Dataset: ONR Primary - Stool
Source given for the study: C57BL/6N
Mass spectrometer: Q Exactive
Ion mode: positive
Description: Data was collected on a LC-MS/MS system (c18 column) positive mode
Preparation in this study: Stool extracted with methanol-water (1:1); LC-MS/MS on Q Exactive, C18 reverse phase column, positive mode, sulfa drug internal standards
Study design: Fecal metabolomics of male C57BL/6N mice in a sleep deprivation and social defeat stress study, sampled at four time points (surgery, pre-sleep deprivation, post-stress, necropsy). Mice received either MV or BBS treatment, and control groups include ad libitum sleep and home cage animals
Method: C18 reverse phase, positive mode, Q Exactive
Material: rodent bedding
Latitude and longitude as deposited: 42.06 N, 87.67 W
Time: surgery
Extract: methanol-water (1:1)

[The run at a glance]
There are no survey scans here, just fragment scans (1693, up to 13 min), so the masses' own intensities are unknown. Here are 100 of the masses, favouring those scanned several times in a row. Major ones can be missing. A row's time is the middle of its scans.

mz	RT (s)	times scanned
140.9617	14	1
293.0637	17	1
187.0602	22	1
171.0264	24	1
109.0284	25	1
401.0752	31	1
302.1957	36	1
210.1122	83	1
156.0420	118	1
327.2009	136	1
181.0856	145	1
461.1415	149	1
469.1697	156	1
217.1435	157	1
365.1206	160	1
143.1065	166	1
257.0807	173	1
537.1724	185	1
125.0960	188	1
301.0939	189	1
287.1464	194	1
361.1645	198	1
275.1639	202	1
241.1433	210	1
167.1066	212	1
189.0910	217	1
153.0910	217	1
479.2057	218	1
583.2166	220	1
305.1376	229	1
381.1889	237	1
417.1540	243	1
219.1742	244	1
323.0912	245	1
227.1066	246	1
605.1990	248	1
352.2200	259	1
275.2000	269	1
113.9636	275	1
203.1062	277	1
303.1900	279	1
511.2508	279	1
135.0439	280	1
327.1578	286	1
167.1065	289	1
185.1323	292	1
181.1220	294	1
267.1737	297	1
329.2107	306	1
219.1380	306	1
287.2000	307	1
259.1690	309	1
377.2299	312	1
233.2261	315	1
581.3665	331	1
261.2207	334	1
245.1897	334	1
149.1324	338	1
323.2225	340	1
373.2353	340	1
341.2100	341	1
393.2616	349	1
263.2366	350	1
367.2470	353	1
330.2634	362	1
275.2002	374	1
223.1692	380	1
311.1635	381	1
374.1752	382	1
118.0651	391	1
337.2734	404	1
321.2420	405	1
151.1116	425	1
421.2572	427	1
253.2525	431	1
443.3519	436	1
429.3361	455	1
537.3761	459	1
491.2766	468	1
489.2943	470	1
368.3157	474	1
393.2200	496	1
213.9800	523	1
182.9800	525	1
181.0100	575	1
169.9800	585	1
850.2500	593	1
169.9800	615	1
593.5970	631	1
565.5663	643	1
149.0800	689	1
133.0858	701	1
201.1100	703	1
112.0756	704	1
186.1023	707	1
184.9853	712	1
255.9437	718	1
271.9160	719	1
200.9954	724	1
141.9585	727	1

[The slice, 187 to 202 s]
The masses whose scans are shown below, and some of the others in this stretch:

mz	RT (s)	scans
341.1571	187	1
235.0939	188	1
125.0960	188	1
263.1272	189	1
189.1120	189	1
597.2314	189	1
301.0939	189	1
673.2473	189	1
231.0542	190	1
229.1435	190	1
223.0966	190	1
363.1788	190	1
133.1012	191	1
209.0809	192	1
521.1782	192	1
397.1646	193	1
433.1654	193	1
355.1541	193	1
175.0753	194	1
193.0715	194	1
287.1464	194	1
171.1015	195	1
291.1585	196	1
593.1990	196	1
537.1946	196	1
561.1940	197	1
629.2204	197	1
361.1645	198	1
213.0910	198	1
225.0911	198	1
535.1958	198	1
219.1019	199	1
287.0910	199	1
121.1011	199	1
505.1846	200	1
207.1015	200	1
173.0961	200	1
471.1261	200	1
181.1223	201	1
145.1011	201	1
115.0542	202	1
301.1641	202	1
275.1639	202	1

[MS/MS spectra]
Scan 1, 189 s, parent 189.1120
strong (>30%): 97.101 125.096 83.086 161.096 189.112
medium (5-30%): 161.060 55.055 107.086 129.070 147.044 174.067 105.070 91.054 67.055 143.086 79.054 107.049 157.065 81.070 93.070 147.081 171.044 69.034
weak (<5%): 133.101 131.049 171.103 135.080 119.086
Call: Likely formula C9H16O4 ([M+H]+, ion C9H17O4+). (p = 0.92). Class: Fatty Acyls.
Ranked candidates for C9H16O4 [M+H]+: Azelaic acid, O=C(O)CCCCCCCC(=O)O 0.48 | 3-ethylheptanedioic acid, CCC(CCCC(=O)O)CC(=O)O 0.03 | 3,4-dimethylheptanedioic acid, CC(CCC(=O)O)C(C)CC(=O)O 0.03 | something else 0.46
Fragment ions: 55.055 C4H7+ (loss of C5H10O4) | 67.055 C5H7+ (loss of C4H10O4) | 69.034 C4H5O+ (loss of C5H12O3) | 79.054 C6H7+ | 81.070 C6H9+ (loss of C3H8O4) | 83.086 C6H11+ (loss of C3H6O4) | 91.054 C7H7+ | 93.070 C7H9+ | 97.101 C7H13+ (loss of C2H4O4) | 105.070 C8H9+ | 107.049 C7H7O+ | 107.086 C8H11+ | 125.096 C8H13O+ (loss of CH2O2 + H2O) | 135.080 C9H11O+ (loss of 3 H2O) | 189.112 C9H17O4+ (precursor)

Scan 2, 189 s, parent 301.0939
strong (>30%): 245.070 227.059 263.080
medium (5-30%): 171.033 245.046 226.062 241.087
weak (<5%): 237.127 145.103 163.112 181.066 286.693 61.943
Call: Reads as metal adduct ion. (p = 0.64)

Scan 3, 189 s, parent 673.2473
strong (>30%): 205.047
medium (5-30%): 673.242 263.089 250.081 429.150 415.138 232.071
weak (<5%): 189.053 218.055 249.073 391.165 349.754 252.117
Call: Likely formula C32H42O14 ([M+Na]+, ion C32H42NaO14+). (p = 0.96).
Ranked candidates for C32H42O14 [M+Na]+: COc1cc(C(O)C(CO)Oc2c(OC)cc(C(O)C(CO)Oc3c(OC)cc(CC(O)CO)cc3OC)cc2OC)ccc1O 0.34 | COc1cc(C(O)C(CO)Oc2c(OC)cc(C(O)C(CO)Oc3c(OC)cc(C(C)O)cc3OC)cc2OC)cc(OC)c1O (in silico) 0.05 | something else 0.61
Fragment ions: 189.053 C9H10NaO3+ | 205.047 C9H10NaO4+ | 249.073 C11H14NaO5+ | 250.081 C11H15NaO5+• | 263.089 C12H16NaO5+ | 673.242 C32H42NaO14+ (precursor)

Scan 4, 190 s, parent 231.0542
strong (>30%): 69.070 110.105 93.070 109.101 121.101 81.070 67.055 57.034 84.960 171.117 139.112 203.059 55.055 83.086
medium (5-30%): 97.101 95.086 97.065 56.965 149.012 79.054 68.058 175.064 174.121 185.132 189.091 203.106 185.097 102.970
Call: Neutral losses: CO to 203.059. Fragments with one fitting formula: 97.065 C6H9O+, 95.086 C7H11+, 93.070 C7H9+, 83.086 C6H11+, 81.070 C6H9+, 79.054 C6H7+, 69.070 C5H9+, 67.055 C5H7+, 57.034 C3H5O+, 55.055 C4H7+.

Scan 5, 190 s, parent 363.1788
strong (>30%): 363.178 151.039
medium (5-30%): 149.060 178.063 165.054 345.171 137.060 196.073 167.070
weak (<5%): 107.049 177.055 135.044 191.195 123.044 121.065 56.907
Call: Candidate ion formulas, none certain: C20H27O6+, score 0.84. Top candidate: [M+H]+ of C20H26O6. If C20H27O6+: fragment formulas: 177.055 C10H9O3+, 167.070 C9H11O3+, 165.054 C9H9O3+, 151.039 C8H7O3+, 149.060 C9H9O2+, 137.060 C8H9O2+, 135.044 C8H7O2+, 123.044 C7H7O2+, 121.065 C8H9O+, 107.049 C7H7O+.

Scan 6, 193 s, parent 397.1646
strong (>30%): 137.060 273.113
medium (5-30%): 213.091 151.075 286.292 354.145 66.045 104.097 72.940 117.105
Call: Ion formula probably C23H25O6+.

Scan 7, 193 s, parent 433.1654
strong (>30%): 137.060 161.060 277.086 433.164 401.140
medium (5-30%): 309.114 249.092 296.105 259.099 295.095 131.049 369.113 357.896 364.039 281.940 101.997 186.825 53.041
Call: The ion is C26H25O6+. (p = 0.97).
Fragment ions: 131.049 C9H7O+ | 137.060 C8H9O2+ | 161.060 C10H9O2+ | 249.092 C17H13O2+ (loss of C9H12O4) | 277.086 C18H13O3+ (loss of C8H12O3) | 295.095 C18H15O4+ (loss of C8H10O2) | 296.105 C18H16O4+• | 369.113 C24H17O4+ | 401.140 C25H21O5+ (loss of CH4O) | 433.164 C26H25O6+ (precursor)

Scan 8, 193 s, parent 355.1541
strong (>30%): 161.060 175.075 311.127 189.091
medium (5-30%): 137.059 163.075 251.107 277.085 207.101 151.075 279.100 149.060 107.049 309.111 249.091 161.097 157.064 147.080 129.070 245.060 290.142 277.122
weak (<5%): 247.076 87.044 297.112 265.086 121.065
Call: The ion is C21H23O5+. (p = 1.00).
Fragment ions: 87.044 C4H7O2+ | 107.049 C7H7O+ | 129.070 C10H9+ | 137.059 C8H9O2+ | 147.080 C10H11O+ | 149.060 C9H9O2+ | 151.075 C9H11O2+ | 157.064 C11H9O+ (loss of C10H14O4) | 161.060 C10H9O2+ (loss of C11H14O3) | 161.097 C11H13O+ (loss of C10H10O4) | 163.075 C10H11O2+ (loss of C11H12O3) | 175.075 C11H11O2+ (loss of C10H12O3) | 189.091 C12H13O2+ (loss of C9H10O3) | 207.101 C12H15O3+ (loss of C9H8O2) | 249.091 C17H13O2+ (loss of C4H10O3) | 251.107 C17H15O2+ (loss of C4H8O3) | 265.086 C17H13O3+ (loss of C4H10O2) | 277.085 C18H13O3+ | 277.122 C19H17O2+ (loss of C2H6O3) | 297.112 C18H17O4+ (loss of C3H6O) | 311.127 C19H19O4+ (loss of C2H4O)

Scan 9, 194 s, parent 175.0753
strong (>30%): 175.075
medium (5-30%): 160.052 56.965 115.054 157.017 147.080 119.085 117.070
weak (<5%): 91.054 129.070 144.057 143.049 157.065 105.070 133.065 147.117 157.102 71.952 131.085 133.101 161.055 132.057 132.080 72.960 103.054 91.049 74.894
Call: The ion is C11H11O2+. (p = 1.00).
Fragment ions: 91.054 C7H7+ (loss of C4H4O2) | 105.070 C8H9+ (loss of C3H2O2) | 115.054 C9H7+ (loss of C2H4O2) | 117.070 C9H9+ (loss of C2H2O2) | 119.085 C9H11+ (loss of C2O2) | 129.070 C10H9+ (loss of CH2O2) | 133.065 C9H9O+ (loss of C2H2O) | 143.049 C10H7O+ (loss of CH4O) | 144.057 C10H8O+• | 147.080 C10H11O+ (loss of CO) | 157.065 C11H9O+ (loss of H2O) | 160.052 C10H8O2+• | 175.075 C11H11O2+ (precursor)

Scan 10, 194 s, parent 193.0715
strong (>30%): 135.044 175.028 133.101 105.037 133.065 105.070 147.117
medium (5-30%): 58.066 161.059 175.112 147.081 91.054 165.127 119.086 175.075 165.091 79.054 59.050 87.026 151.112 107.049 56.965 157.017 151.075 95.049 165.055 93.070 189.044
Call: Fragments with one fitting formula: 151.075 C9H11O2+, 119.086 C9H11+, 59.050 C3H7O+, 58.066 C3H8N+.

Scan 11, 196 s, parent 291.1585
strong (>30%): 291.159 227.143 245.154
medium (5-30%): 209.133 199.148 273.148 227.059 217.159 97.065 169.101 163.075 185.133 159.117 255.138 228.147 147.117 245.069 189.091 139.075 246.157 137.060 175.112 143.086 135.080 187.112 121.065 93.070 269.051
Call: Likely formula C17H22O4 ([M+H]+, ion C17H23O4+). (p = 0.94).
Fragment ions: 93.070 C7H9+ (loss of C10H14O4) | 97.065 C6H9O+ (loss of C11H14O3) | 121.065 C8H9O+ (loss of C9H14O3) | 135.080 C9H11O+ (loss of C8H12O3) | 137.060 C8H9O2+ (loss of C9H14O2) | 139.075 C8H11O2+ (loss of C9H12O2) | 143.086 C11H11+ (loss of C6H12O4) | 147.117 C11H15+ (loss of C6H8O4) | 159.117 C12H15+ (loss of C5H8O4) | 163.075 C10H11O2+ (loss of C7H12O2) | 169.101 C13H13+ (loss of C4H10O4) | 175.112 C12H15O+ (loss of C5H8O3) | 185.133 C14H17+ (loss of C3H6O4) | 187.112 C13H15O+ (loss of C4H8O3) | 189.091 C12H13O2+ (loss of C5H10O2) | 199.148 C15H19+ (loss of C2H4O4) | 209.133 C16H17+ | 217.159 C15H21O+ (loss of C2H2O3) | 227.143 C16H19O+ (loss of CH2O2 + H2O) | 245.154 C16H21O2+ (loss of CH2O2) | 255.138 C17H19O2+ (loss of 2 H2O) | 273.148 C17H21O3+ (loss of H2O) | 291.159 C17H23O4+ (precursor)

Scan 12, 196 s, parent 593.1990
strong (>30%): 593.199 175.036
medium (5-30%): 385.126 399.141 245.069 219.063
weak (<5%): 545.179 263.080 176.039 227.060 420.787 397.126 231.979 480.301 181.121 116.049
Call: Likely formula C30H34O11 ([M+Na]+, ion C30H34NaO11+). (p = 0.84).
Fragment ions: 175.036 C8H8NaO3+ | 219.063 C10H12NaO4+ | 385.126 C19H22NaO7+ | 399.141 C20H24NaO7+ (loss of C10H10O4) | 593.199 C30H34NaO11+ (precursor)

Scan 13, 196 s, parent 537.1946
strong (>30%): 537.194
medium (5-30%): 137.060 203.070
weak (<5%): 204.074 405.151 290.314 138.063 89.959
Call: Neutral losses: C5H8O4 to 405.151. Fragments with one fitting formula: 137.060 C8H9O2+.

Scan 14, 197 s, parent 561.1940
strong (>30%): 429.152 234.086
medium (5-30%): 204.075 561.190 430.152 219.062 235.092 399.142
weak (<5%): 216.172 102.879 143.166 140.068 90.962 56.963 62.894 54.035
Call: Likely formula C26H34O12 ([M+Na]+, ion C26H34NaO12+). (p = 0.70).
Ranked candidates for C26H34O12 [M+Na]+: C=C1CC(OC(=O)C(C)(O)C(C)=O)C2C(=C)C(=O)OC2C2C(=C)C(OC3OC(CO)C(O)C(O)C3O)CC12 0.31 | something else 0.69
Fragment ions: 204.075 C10H13NaO3+• | 219.062 C10H12NaO4+ | 234.086 C11H15NaO4+• | 399.142 C20H24NaO7+ (loss of C6H10O5) | 429.152 C21H26NaO8+ (loss of C5H8O4) | 561.190 C26H34NaO12+ (precursor)

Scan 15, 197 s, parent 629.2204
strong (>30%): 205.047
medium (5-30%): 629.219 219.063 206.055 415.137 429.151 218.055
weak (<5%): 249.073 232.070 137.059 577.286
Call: Likely formula C30H38O13 ([M+Na]+, ion C30H38NaO13+). (p = 0.99).
Ranked candidates for C30H38O13 [M+Na]+: COc1cc(C(O)C(CO)Oc2c(OC)cc(C(O)C(CO)Oc3c(OC)cc(CO)cc3OC)cc2OC)ccc1O (in silico) 0.19 | something else 0.81
Fragment ions: 205.047 C9H10NaO4+ | 206.055 C9H11NaO4+• | 219.063 C10H12NaO4+ | 249.073 C11H14NaO5+ | 415.137 C20H24NaO8+ | 429.151 C21H26NaO8+ | 629.219 C30H38NaO13+ (precursor)

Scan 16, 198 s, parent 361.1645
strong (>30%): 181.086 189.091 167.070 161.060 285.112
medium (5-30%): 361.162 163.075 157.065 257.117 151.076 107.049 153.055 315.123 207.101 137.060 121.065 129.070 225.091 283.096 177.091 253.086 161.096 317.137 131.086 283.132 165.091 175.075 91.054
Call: The ion is C20H25O6+. (p = 1.00).
Fragment ions: 91.054 C7H7+ | 107.049 C7H7O+ | 121.065 C8H9O+ | 129.070 C10H9+ | 131.086 C10H11+ | 137.060 C8H9O2+ | 151.076 C9H11O2+ | 153.055 C8H9O3+ | 157.065 C11H9O+ | 161.060 C10H9O2+ | 161.096 C11H13O+ | 163.075 C10H11O2+ (loss of C10H14O4) | 165.091 C10H13O2+ (loss of C10H12O4) | 167.070 C9H11O3+ (loss of C11H14O3) | 175.075 C11H11O2+ (loss of C9H14O4) | 177.091 C11H13O2+ (loss of C9H12O4) | 181.086 C10H13O3+ (loss of C10H12O3) | 189.091 C12H13O2+ (loss of C8H12O4) | 207.101 C12H15O3+ (loss of C8H10O3) | 225.091 C15H13O2+ (loss of C5H12O4) | 257.117 C16H17O3+ (loss of C4H8O3) | 283.096 C17H15O4+ | 283.132 C18H19O3+ (loss of C2H6O3) | 285.112 C17H17O4+ (loss of C3H8O2) | 315.123 C18H19O5+ (loss of C2H6O) | 317.137 C18H21O5+ (loss of C2H4O) | 361.162 C20H25O6+ (precursor)

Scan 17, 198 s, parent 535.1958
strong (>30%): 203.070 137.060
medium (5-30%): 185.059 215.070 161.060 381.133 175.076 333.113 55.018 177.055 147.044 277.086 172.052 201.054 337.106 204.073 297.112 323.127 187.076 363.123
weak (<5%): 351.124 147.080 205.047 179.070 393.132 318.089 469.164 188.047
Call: Ion formula probably C30H31O9+. (p = 0.81).
Ranked candidates for C30H30O9 [M+H]+: COc1cc(C2Oc3c(OC)cc(C4Oc5c(OC)cc(C=CC=O)cc5C4CO)cc3C2CO)ccc1O 0.20 | something else 0.80
Fragment ions: 55.018 C3H3O+ | 137.060 C8H9O2+ | 147.044 C9H7O2+ | 147.080 C10H11O+ | 161.060 C10H9O2+ | 175.076 C11H11O2+ | 177.055 C10H9O3+ | 179.070 C10H11O3+ | 185.059 C12H9O2+ | 187.076 C12H11O2+ | 201.054 C12H9O3+ | 203.070 C12H11O3+ | 215.070 C13H11O3+ | 277.086 C18H13O3+ | 297.112 C18H17O4+ | 323.127 C20H19O4+ | 351.124 C21H19O5+ (loss of C9H12O4) | 363.123 C22H19O5+ (loss of C8H12O4) | 381.133 C22H21O6+ (loss of C8H10O3)

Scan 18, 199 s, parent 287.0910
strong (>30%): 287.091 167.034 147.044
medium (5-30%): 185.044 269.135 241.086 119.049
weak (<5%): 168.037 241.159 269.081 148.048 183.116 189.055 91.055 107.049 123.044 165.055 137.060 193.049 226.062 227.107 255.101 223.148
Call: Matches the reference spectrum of Sakuranetin. Formula C16H14O5, ion [M+H]+, structure COc1cc(O)c2c(c1)OC(c1ccc(O)cc1)CC2=O. Belongs to Phenylpropanoids and polyketides / Flavonoids.
Fragment ions: 91.055 C7H7+ benzyl/tropylium | 119.049 C8H7O+ (loss of C8H8O4) | 123.044 C7H7O2+ (loss of C9H8O3) | 147.044 C9H7O2+ (loss of C7H8O3) | 167.034 C8H7O4+ (loss of C8H8O) | 189.055 C11H9O3+ (loss of C5H6O2) | 193.049 C10H9O4+ (loss of C6H6O) | 287.091 C16H15O5+ (precursor)

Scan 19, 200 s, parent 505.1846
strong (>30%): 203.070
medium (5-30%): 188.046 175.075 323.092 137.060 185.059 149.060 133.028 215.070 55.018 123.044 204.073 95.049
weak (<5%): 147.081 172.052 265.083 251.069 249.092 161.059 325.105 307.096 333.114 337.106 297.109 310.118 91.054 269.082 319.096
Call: Fragments with one fitting formula: 137.060 C8H9O2+, 123.044 C7H7O2+, 95.049 C6H7O+, 55.018 C3H3O+.

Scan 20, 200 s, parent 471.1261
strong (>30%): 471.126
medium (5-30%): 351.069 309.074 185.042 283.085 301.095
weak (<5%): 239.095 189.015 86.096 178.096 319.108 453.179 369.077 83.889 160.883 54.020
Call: Neutral losses: C6H10O5 to 309.074. Fragments with one fitting formula: 86.096 C5H12N+.

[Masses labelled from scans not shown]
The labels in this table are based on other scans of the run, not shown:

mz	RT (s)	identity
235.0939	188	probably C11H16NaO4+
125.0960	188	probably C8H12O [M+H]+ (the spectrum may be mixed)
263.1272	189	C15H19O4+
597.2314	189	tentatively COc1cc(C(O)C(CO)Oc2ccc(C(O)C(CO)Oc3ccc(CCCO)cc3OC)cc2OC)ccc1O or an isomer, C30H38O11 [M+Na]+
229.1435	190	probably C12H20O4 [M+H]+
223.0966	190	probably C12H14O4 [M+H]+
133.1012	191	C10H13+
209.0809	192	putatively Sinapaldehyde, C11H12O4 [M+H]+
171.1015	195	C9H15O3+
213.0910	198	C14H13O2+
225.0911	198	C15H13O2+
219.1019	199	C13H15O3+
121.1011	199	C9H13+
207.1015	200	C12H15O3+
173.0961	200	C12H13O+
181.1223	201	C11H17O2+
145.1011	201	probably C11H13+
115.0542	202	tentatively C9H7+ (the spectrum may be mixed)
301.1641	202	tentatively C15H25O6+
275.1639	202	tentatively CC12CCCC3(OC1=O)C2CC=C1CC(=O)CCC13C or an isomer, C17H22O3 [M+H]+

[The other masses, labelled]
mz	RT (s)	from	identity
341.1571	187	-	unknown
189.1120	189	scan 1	probably C9H16O4 [M+H]+
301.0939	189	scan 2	probably a metal adduct ion
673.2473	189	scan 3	probably C32H42O14 [M+Na]+
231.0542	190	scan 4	unknown
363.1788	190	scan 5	unknown
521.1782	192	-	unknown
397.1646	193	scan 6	tentatively C23H25O6+
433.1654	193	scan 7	C26H25O6+
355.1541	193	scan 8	C21H23O5+
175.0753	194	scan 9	C11H11O2+
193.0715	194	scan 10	unknown
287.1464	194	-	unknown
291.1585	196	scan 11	probably C17H22O4 [M+H]+
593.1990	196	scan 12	probably C30H34O11 [M+Na]+
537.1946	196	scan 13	unknown
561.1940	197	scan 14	probably C26H34O12 [M+Na]+
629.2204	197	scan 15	probably C30H38O13 [M+Na]+
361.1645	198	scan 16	C20H25O6+
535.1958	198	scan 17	tentatively C30H31O9+
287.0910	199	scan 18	putatively Sakuranetin, C16H14O5 [M+H]+
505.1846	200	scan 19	unknown
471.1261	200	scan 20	unknown